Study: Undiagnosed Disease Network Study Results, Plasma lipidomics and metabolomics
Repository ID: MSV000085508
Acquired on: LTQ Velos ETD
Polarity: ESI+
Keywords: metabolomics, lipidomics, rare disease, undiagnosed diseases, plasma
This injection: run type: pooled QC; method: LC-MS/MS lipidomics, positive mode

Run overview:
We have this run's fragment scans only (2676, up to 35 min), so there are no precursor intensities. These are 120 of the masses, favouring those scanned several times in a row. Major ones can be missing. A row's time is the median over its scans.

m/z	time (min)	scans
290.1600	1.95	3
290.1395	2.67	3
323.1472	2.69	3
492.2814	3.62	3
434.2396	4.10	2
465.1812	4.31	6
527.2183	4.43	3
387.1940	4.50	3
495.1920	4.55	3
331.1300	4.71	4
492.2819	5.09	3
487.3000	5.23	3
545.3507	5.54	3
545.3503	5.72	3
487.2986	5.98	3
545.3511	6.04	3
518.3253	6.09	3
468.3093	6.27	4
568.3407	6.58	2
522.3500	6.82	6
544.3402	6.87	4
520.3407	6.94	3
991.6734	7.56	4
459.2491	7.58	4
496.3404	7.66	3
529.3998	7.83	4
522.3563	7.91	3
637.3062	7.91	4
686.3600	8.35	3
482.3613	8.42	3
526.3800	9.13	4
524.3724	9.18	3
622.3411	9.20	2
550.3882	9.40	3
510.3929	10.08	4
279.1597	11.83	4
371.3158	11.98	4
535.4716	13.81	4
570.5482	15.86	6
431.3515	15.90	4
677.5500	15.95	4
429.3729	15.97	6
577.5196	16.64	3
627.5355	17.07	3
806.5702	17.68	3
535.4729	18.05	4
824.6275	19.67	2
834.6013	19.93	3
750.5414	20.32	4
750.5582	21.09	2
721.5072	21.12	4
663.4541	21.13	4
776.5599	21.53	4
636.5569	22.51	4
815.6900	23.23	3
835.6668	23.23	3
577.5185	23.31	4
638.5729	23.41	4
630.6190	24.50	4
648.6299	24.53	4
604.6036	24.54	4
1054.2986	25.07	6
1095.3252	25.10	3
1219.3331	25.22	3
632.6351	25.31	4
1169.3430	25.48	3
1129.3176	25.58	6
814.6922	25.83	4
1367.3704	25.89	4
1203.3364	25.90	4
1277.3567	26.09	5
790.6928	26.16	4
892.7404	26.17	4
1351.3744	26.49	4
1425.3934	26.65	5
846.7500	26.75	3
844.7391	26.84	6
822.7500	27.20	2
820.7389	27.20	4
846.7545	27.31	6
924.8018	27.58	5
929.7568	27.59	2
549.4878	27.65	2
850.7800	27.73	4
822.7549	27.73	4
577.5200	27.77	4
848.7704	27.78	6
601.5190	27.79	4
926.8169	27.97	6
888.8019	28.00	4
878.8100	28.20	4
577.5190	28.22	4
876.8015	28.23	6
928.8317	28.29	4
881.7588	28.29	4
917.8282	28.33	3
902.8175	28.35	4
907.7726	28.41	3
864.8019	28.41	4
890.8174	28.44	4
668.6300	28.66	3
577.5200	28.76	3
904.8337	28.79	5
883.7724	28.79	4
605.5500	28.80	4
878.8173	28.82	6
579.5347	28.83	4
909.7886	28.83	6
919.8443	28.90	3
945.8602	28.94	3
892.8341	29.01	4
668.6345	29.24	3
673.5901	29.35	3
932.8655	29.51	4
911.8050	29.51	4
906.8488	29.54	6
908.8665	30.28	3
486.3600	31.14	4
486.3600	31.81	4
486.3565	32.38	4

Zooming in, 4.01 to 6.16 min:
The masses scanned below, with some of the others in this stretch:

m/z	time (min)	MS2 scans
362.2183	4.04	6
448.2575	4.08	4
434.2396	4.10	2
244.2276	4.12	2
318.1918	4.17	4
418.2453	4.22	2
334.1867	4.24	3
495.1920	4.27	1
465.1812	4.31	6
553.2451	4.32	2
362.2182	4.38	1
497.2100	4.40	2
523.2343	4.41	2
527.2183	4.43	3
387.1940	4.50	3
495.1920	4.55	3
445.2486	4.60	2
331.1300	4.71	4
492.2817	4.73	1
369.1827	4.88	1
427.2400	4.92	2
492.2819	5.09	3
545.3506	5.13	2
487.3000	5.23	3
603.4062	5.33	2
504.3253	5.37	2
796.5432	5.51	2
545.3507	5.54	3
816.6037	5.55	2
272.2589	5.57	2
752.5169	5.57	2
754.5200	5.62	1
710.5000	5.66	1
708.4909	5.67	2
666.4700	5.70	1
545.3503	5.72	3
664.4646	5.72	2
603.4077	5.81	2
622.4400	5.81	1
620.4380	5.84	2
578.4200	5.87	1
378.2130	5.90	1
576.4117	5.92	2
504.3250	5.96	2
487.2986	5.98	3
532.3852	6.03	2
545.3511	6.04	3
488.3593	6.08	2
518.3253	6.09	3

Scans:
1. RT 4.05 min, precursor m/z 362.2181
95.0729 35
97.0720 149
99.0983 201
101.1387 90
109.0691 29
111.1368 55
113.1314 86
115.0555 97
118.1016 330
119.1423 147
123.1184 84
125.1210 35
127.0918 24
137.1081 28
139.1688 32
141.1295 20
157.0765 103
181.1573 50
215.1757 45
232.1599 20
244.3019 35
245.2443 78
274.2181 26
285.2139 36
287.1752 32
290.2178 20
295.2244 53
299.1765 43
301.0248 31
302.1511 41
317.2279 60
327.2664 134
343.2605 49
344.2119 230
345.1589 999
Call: Ion formula C17H32NO7+; adduct and structure open. A better scan would help confirm this. Much of the strong signal is not assigned to this ion.

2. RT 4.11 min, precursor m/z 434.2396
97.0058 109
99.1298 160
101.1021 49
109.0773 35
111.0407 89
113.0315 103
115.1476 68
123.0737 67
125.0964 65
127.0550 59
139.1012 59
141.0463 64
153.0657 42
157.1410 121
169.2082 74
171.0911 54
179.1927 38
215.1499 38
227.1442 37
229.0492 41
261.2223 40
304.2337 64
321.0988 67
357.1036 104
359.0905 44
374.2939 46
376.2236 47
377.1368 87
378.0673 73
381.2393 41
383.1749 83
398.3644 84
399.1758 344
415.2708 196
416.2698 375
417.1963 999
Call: Best ion formula, uncertain: C20H36NO9+. A better scan would help confirm this.

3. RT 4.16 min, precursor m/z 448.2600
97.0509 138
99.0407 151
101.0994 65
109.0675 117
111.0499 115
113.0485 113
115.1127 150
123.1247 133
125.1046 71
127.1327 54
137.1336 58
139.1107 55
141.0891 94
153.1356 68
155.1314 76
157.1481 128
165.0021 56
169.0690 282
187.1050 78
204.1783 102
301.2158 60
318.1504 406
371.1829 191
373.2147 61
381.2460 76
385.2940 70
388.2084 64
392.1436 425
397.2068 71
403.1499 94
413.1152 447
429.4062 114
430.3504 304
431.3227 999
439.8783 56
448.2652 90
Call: By mass alone: 115.1127 C7H15O+, 97.0509 C3H5N4+. No confident formula. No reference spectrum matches.

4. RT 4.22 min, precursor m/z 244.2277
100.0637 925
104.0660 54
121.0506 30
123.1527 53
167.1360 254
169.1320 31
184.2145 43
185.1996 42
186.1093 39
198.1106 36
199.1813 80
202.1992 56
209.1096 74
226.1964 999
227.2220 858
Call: Best ion formula, uncertain: C14H30NO2+. Much of the strong signal is not assigned to this ion.

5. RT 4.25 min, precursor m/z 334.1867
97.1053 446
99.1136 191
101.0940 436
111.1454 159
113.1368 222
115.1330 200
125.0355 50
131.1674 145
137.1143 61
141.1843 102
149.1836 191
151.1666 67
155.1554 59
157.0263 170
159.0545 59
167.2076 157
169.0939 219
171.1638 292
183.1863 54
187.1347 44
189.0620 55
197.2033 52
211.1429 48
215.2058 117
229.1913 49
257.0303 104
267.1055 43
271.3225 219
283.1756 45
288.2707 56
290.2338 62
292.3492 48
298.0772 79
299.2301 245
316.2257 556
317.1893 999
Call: Ion formula C15H28NO7+; adduct and structure open. A better scan would help confirm this. Much of the strong signal is not assigned to this ion.

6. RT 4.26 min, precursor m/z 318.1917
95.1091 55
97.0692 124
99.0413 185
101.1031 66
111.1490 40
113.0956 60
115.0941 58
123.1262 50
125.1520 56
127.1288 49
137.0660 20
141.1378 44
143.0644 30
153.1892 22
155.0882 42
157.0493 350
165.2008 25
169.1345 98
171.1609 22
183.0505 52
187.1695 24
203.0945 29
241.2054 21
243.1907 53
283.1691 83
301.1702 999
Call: Ion formula C15H28NO6+; adduct and structure open. A better scan would help confirm this. Much of the strong signal is not assigned to this ion.

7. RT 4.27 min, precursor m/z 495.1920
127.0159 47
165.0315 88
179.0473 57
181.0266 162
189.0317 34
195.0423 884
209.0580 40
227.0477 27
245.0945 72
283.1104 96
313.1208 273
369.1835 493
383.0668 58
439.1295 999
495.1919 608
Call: Precursor loses C4H8 to 439.1295. Candidate ion formulas, none certain: C21H37O9P2+ 0.75. The first would be C21H36O9P2 as [M+H]+. If C21H37O9P2+: assigned product ions: 439.1295 C17H29O9P2+, 383.0668 C13H21O9P2+, 369.1835 C19H30O5P+, 313.1208 C15H22O5P+, 283.1104 C14H20O4P+, 245.0945 C11H18O4P+, 195.0423 C6H12O5P+, 181.0266 C5H10O5P+, 179.0473 C6H12O4P+, 165.0315 C5H10O4P+, 127.0159 C2H8O4P+. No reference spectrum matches.

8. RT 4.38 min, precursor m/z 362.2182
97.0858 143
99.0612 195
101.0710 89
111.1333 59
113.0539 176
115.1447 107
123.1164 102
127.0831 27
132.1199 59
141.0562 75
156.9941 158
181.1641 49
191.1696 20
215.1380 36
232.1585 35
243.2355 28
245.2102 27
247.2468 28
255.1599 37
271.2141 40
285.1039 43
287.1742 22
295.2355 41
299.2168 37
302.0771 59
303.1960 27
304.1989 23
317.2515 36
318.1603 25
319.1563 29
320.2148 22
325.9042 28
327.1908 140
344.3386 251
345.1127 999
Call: Ion formula C17H32NO7+; adduct and structure open. A better scan would help confirm this. Much of the strong signal is not assigned to this ion.

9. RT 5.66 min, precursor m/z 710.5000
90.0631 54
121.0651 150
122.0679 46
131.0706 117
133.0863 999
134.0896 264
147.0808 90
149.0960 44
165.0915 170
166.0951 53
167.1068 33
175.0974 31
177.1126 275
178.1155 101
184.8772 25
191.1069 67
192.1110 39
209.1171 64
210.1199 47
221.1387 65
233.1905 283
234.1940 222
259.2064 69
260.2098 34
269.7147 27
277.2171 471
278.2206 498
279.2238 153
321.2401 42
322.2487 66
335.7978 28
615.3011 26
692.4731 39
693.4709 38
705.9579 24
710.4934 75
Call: By mass alone: 133.0863 C6H13O3+, 131.0706 C6H11O3+, 121.0651 C8H9O+. No confident formula. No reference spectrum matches.

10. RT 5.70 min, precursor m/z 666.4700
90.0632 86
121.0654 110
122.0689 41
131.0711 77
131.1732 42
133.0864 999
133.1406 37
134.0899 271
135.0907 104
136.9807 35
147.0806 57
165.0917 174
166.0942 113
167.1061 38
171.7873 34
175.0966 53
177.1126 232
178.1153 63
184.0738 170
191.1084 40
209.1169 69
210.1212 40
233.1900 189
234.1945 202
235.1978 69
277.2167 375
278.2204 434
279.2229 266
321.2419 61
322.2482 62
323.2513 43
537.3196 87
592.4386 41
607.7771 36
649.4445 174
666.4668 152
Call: Ion C34H66NO11+, likely [M+NH4]+ of C34H62O11; structure open. What was isolated is the M+2 isotope of that ion.

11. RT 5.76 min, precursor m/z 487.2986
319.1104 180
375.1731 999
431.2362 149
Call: Tentatively CC(C)(C)c1cc2c(c(C(C)(C)C)c1)OP(=O)(O)Oc1c(cc(C(C)(C)C)cc1C(C)(C)C)C2 (C29H43O4P, [M+H]+). Class: Organic phosphoric acids and derivatives.
Fragment ions: m/z 431.2362 C25H36O4P+ (loss of C4H8) | m/z 375.1731 C21H28O4P+ (loss of C8H16) | m/z 319.1104 C17H20O4P+ (loss of C12H24)
Structure candidates for C29H43O4P [M+H]+, most likely first: CC(C)(C)c1cc2c(c(C(C)(C)C)c1)OP(=O)(O)Oc1c(cc(C(C)(C)C)cc1C(C)(C)C)C2 (0.54) | CC(C)(C)c1ccc2c(C(C)(C)C)c1Cc1c(C(C)(C)C)ccc(c1C(C)(C)C)OP(=O)(O)O2 (0.04) | COP1(=O)Oc2c(cc(C(C)(C)C)cc2C(C)(C)C)-c2cc(C(C)(C)C)cc(C(C)(C)C)c2O1 (0.04) | CC(C)(C)c1cc2c(c(C(C)(C)C)c1)Cc1c(cc(C(C)(C)C)cc1C(C)(C)C)OP(=O)(O)O2 (0.04) | something else (0.34)

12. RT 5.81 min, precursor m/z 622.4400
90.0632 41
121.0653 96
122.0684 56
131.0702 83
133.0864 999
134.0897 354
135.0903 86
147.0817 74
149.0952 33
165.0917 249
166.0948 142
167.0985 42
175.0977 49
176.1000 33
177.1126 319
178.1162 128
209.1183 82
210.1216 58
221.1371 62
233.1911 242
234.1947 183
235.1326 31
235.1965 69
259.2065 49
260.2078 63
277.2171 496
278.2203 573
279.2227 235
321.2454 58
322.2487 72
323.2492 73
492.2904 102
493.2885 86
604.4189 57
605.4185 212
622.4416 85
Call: By mass alone: 133.0864 C6H13O3+, 121.0653 C8H9O+. No confident formula. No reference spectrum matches.

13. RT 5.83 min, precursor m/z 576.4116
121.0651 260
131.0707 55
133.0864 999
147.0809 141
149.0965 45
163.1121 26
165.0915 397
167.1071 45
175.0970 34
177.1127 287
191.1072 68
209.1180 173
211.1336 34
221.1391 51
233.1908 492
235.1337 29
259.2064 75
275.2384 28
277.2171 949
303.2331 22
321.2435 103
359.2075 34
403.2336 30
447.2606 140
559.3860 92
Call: Tentatively Anapoe-X-114, CC(C)(C)CC(C)(C)c1ccc(OCCOCCOCCOCCOCCOCCOCCOCCO)cc1 (C30H54O9, [M+NH4]+).
Fragment ions: m/z 559.3860 C30H55O9+ (loss of NH3) | m/z 447.2606 C22H39O9+ (loss of C8H19N) | m/z 277.2171 C18H29O2+ | m/z 259.2064 C18H27O+ | m/z 233.1908 C16H25O+ | m/z 221.1391 C10H21O5+ | m/z 209.1180 C12H17O3+ | m/z 191.1072 C12H15O2+ | m/z 177.1127 C8H17O4+ | m/z 167.1071 C10H15O2+ | m/z 165.0915 C10H13O2+ | m/z 149.0965 C10H13O+ | m/z 147.0809 C10H11O+ | m/z 133.0864 C6H13O3+ | m/z 131.0707 C6H11O3+ | m/z 121.0651 C8H9O+
Structure candidates for C30H54O9 [M+NH4]+, most likely first: Anapoe-X-114, CC(C)(C)CC(C)(C)c1ccc(OCCOCCOCCOCCOCCOCCOCCOCCO)cc1 (0.61) | something else (0.39)

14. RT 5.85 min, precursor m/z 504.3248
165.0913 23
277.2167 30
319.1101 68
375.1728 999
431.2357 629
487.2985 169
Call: Comes out with scan 11, and the two masses fit one molecule, C29H43O4P, as [M+H]+ there and [M+NH4]+ here. So this ion is probably C29H47NO4P+.
Fragment ions: m/z 487.2985 C29H44O4P+ (loss of NH3) | m/z 431.2357 C25H36O4P+ (loss of C4H11N) | m/z 375.1728 C21H28O4P+ (loss of C8H19N) | m/z 319.1101 C17H20O4P+ (loss of C12H27N)
Structure candidates for C29H43O4P [M+NH4]+, most likely first: CC(C)(C)c1cc2c(c(C(C)(C)C)c1)OP(=O)(O)Oc1c(cc(C(C)(C)C)cc1C(C)(C)C)C2 (0.47) | something else (0.53)

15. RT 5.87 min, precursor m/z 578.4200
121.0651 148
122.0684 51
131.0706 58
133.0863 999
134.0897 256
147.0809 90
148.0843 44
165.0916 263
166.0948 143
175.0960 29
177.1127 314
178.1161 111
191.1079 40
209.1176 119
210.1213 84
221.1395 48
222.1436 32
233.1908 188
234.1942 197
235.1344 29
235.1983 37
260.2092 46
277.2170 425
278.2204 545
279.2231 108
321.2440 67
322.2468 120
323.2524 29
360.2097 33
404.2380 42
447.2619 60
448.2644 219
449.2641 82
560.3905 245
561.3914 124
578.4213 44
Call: By mass alone: 133.0863 C6H13O3+, 131.0706 C6H11O3+, 121.0651 C8H9O+. No confident formula. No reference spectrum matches.

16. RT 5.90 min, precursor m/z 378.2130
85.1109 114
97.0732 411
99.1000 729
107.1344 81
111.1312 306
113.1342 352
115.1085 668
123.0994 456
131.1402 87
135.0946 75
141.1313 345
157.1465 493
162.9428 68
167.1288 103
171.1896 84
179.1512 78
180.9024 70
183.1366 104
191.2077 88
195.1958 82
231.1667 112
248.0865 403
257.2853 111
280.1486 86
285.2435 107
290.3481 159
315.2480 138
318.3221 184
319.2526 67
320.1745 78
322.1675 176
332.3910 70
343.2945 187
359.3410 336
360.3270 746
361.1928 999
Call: By mass alone: 167.1288 C8H15N4+. No confident formula. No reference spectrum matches.

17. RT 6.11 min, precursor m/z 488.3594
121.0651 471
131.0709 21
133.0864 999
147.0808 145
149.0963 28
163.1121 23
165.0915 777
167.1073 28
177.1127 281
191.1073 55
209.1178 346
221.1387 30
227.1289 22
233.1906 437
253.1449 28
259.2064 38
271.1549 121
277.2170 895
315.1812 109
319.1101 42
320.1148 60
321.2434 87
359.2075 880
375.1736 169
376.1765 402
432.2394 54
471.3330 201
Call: Likely CC(C)(C)CC(C)(C)c1ccc(OCCOCCOCCOCCOCCOCCO)cc1 (C26H46O7, [M+NH4]+). Class: Benzene and substituted derivatives.
Fragment ions: m/z 471.3330 C26H47O7+ (loss of NH3) | m/z 359.2075 C18H31O7+ (*c1ccc(OCCOCCOCCOCCOCCOCCO)cc1) | m/z 315.1812 C16H27O6+ (loss of C10H23NO) | m/z 271.1549 C14H23O5+ | m/z 233.1906 C16H25O+ (*CCOc1ccc(C(C)(C)CC(C)(C)C)cc1) | m/z 209.1178 C12H17O3+ | m/z 191.1073 C12H15O2+ | m/z 165.0915 C10H13O2+ | m/z 147.0808 C10H11O+ | m/z 121.0651 C8H9O+
Structure candidates for C26H46O7 [M+NH4]+, most likely first: CC(C)(C)CC(C)(C)c1ccc(OCCOCCOCCOCCOCCOCCO)cc1 (0.72) | something else (0.28)

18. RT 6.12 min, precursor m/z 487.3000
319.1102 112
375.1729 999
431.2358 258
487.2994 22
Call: Tentatively CC(C)(C)c1cc2c(c(C(C)(C)C)c1)OP(=O)(O)Oc1c(cc(C(C)(C)C)cc1C(C)(C)C)C2 (C29H43O4P, [M+H]+).
Fragment ions: m/z 487.2994 C29H44O4P+ (precursor) | m/z 431.2358 C25H36O4P+ (loss of C4H8) | m/z 375.1729 C21H28O4P+ (loss of C8H16) | m/z 319.1102 C17H20O4P+ (loss of C12H24)
Structure candidates for C29H43O4P [M+H]+, most likely first: CC(C)(C)c1cc2c(c(C(C)(C)C)c1)OP(=O)(O)Oc1c(cc(C(C)(C)C)cc1C(C)(C)C)C2 (0.52) | CC(C)(C)c1ccc2c(C(C)(C)C)c1Cc1c(C(C)(C)C)ccc(c1C(C)(C)C)OP(=O)(O)O2 (0.04) | COP1(=O)Oc2c(cc(C(C)(C)C)cc2C(C)(C)C)-c2cc(C(C)(C)C)cc(C(C)(C)C)c2O1 (0.04) | CC(C)(C)c1cc2c(c(C(C)(C)C)c1)Cc1c(cc(C(C)(C)C)cc1C(C)(C)C)OP(=O)(O)O2 (0.04) | something else (0.36)

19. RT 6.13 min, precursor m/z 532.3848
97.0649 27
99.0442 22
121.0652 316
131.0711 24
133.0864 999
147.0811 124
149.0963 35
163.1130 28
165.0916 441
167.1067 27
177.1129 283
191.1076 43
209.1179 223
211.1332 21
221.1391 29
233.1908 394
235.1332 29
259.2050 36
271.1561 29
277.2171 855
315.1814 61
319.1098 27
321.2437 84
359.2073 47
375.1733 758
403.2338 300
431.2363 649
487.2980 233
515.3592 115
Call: Likely CC(C)(C)CC(C)(C)c1ccc(OCCOCCOCCOCCOCCOCCOCCO)cc1 (C28H50O8, [M+NH4]+). Class: Benzene and substituted derivatives.
Fragment ions: m/z 515.3592 C28H51O8+ (loss of NH3) | m/z 403.2338 C20H35O8+ (*c1ccc(OCCOCCOCCOCCOCCOCCOCCO)cc1) | m/z 359.2073 C18H31O7+ (loss of C10H23NO) | m/z 315.1814 C16H27O6+ | m/z 277.2171 C18H29O2+ (*CCOCCOc1ccc(C(C)(C)CC(C)(C)C)cc1) | m/z 233.1908 C16H25O+ (*CCOc1ccc(C(C)(C)CC(C)(C)C)cc1) | m/z 209.1179 C12H17O3+ | m/z 191.1076 C12H15O2+ | m/z 165.0916 C10H13O2+ | m/z 147.0811 C10H11O+ | m/z 121.0652 C8H9O+
Structure candidates for C28H50O8 [M+NH4]+, most likely first: CC(C)(C)CC(C)(C)c1ccc(OCCOCCOCCOCCOCCOCCOCCO)cc1 (0.73) | something else (0.27)

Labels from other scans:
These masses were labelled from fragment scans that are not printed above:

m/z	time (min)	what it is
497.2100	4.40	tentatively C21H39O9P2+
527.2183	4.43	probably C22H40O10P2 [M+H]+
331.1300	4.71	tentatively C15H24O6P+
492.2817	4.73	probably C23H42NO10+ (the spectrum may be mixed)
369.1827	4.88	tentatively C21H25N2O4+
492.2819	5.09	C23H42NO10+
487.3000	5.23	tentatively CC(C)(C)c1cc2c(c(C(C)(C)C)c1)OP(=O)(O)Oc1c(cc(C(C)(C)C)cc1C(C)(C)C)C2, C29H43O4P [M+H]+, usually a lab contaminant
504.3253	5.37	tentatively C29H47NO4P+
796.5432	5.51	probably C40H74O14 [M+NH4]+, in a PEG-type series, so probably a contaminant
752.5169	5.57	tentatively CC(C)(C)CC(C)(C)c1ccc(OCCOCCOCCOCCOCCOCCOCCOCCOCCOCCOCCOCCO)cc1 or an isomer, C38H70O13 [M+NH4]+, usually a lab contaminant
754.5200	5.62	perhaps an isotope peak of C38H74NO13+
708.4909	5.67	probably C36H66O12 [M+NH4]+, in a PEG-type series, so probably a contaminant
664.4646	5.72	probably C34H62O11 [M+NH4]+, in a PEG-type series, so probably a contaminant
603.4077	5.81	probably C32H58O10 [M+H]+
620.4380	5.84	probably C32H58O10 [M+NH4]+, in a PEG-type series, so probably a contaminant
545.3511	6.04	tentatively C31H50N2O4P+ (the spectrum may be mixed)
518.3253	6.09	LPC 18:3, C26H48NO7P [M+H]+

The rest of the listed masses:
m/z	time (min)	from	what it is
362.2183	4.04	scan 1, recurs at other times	probably C17H32NO7+ (the spectrum may be mixed) (perhaps background, or a peak's tail)
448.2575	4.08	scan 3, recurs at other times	unknown (perhaps background, or a peak's tail)
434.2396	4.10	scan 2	tentatively C20H36NO9+
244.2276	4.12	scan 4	tentatively C14H30NO2+ (the spectrum may be mixed)
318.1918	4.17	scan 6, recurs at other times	probably C15H28NO6+ (the spectrum may be mixed) (perhaps background, or a peak's tail)
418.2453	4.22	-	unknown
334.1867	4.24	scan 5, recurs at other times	probably C15H28NO7+ (the spectrum may be mixed) (perhaps background, or a peak's tail)
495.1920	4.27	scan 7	unknown
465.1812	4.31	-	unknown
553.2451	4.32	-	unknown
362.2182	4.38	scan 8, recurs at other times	probably C17H32NO7+ (the spectrum may be mixed) (perhaps background, or a peak's tail)
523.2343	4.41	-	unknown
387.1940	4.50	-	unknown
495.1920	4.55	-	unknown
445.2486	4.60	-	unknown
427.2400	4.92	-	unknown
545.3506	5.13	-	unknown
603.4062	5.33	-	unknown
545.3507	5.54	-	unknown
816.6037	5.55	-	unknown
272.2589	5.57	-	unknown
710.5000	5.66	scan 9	unknown
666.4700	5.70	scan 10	perhaps an isotope peak of C34H66NO11+
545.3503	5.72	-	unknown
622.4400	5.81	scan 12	unknown
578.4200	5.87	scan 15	unknown
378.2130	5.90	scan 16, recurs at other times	unknown (perhaps background, or a peak's tail)
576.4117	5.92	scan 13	tentatively Anapoe-X-114, C30H54O9 [M+NH4]+, usually a lab contaminant
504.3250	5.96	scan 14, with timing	probably [M+NH4]+ of the molecule that gives 487.2986 (C29H43O4P), usually a lab contaminant
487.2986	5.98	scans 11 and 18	tentatively CC(C)(C)c1cc2c(c(C(C)(C)C)c1)OP(=O)(O)Oc1c(cc(C(C)(C)C)cc1C(C)(C)C)C2, C29H43O4P [M+H]+, usually a lab contaminant
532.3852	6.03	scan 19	likely CC(C)(C)CC(C)(C)c1ccc(OCCOCCOCCOCCOCCOCCOCCO)cc1, C28H50O8 [M+NH4]+, usually a lab contaminant
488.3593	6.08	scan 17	likely CC(C)(C)CC(C)(C)c1ccc(OCCOCCOCCOCCOCCOCCO)cc1, C26H46O7 [M+NH4]+, usually a lab contaminant

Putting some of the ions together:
- At 5.98 min, 2 masses probably come from one molecule, tentatively CC(C)(C)c1cc2c(c(C(C)(C)C)c1)OP(=O)(O)Oc1c(cc(C(C)(C)C)cc1C(C)(C)C)C2 (C29H43O4P), usually a lab contaminant: 487.2986 [M+H]+ and 504.3250 [M+NH4]+.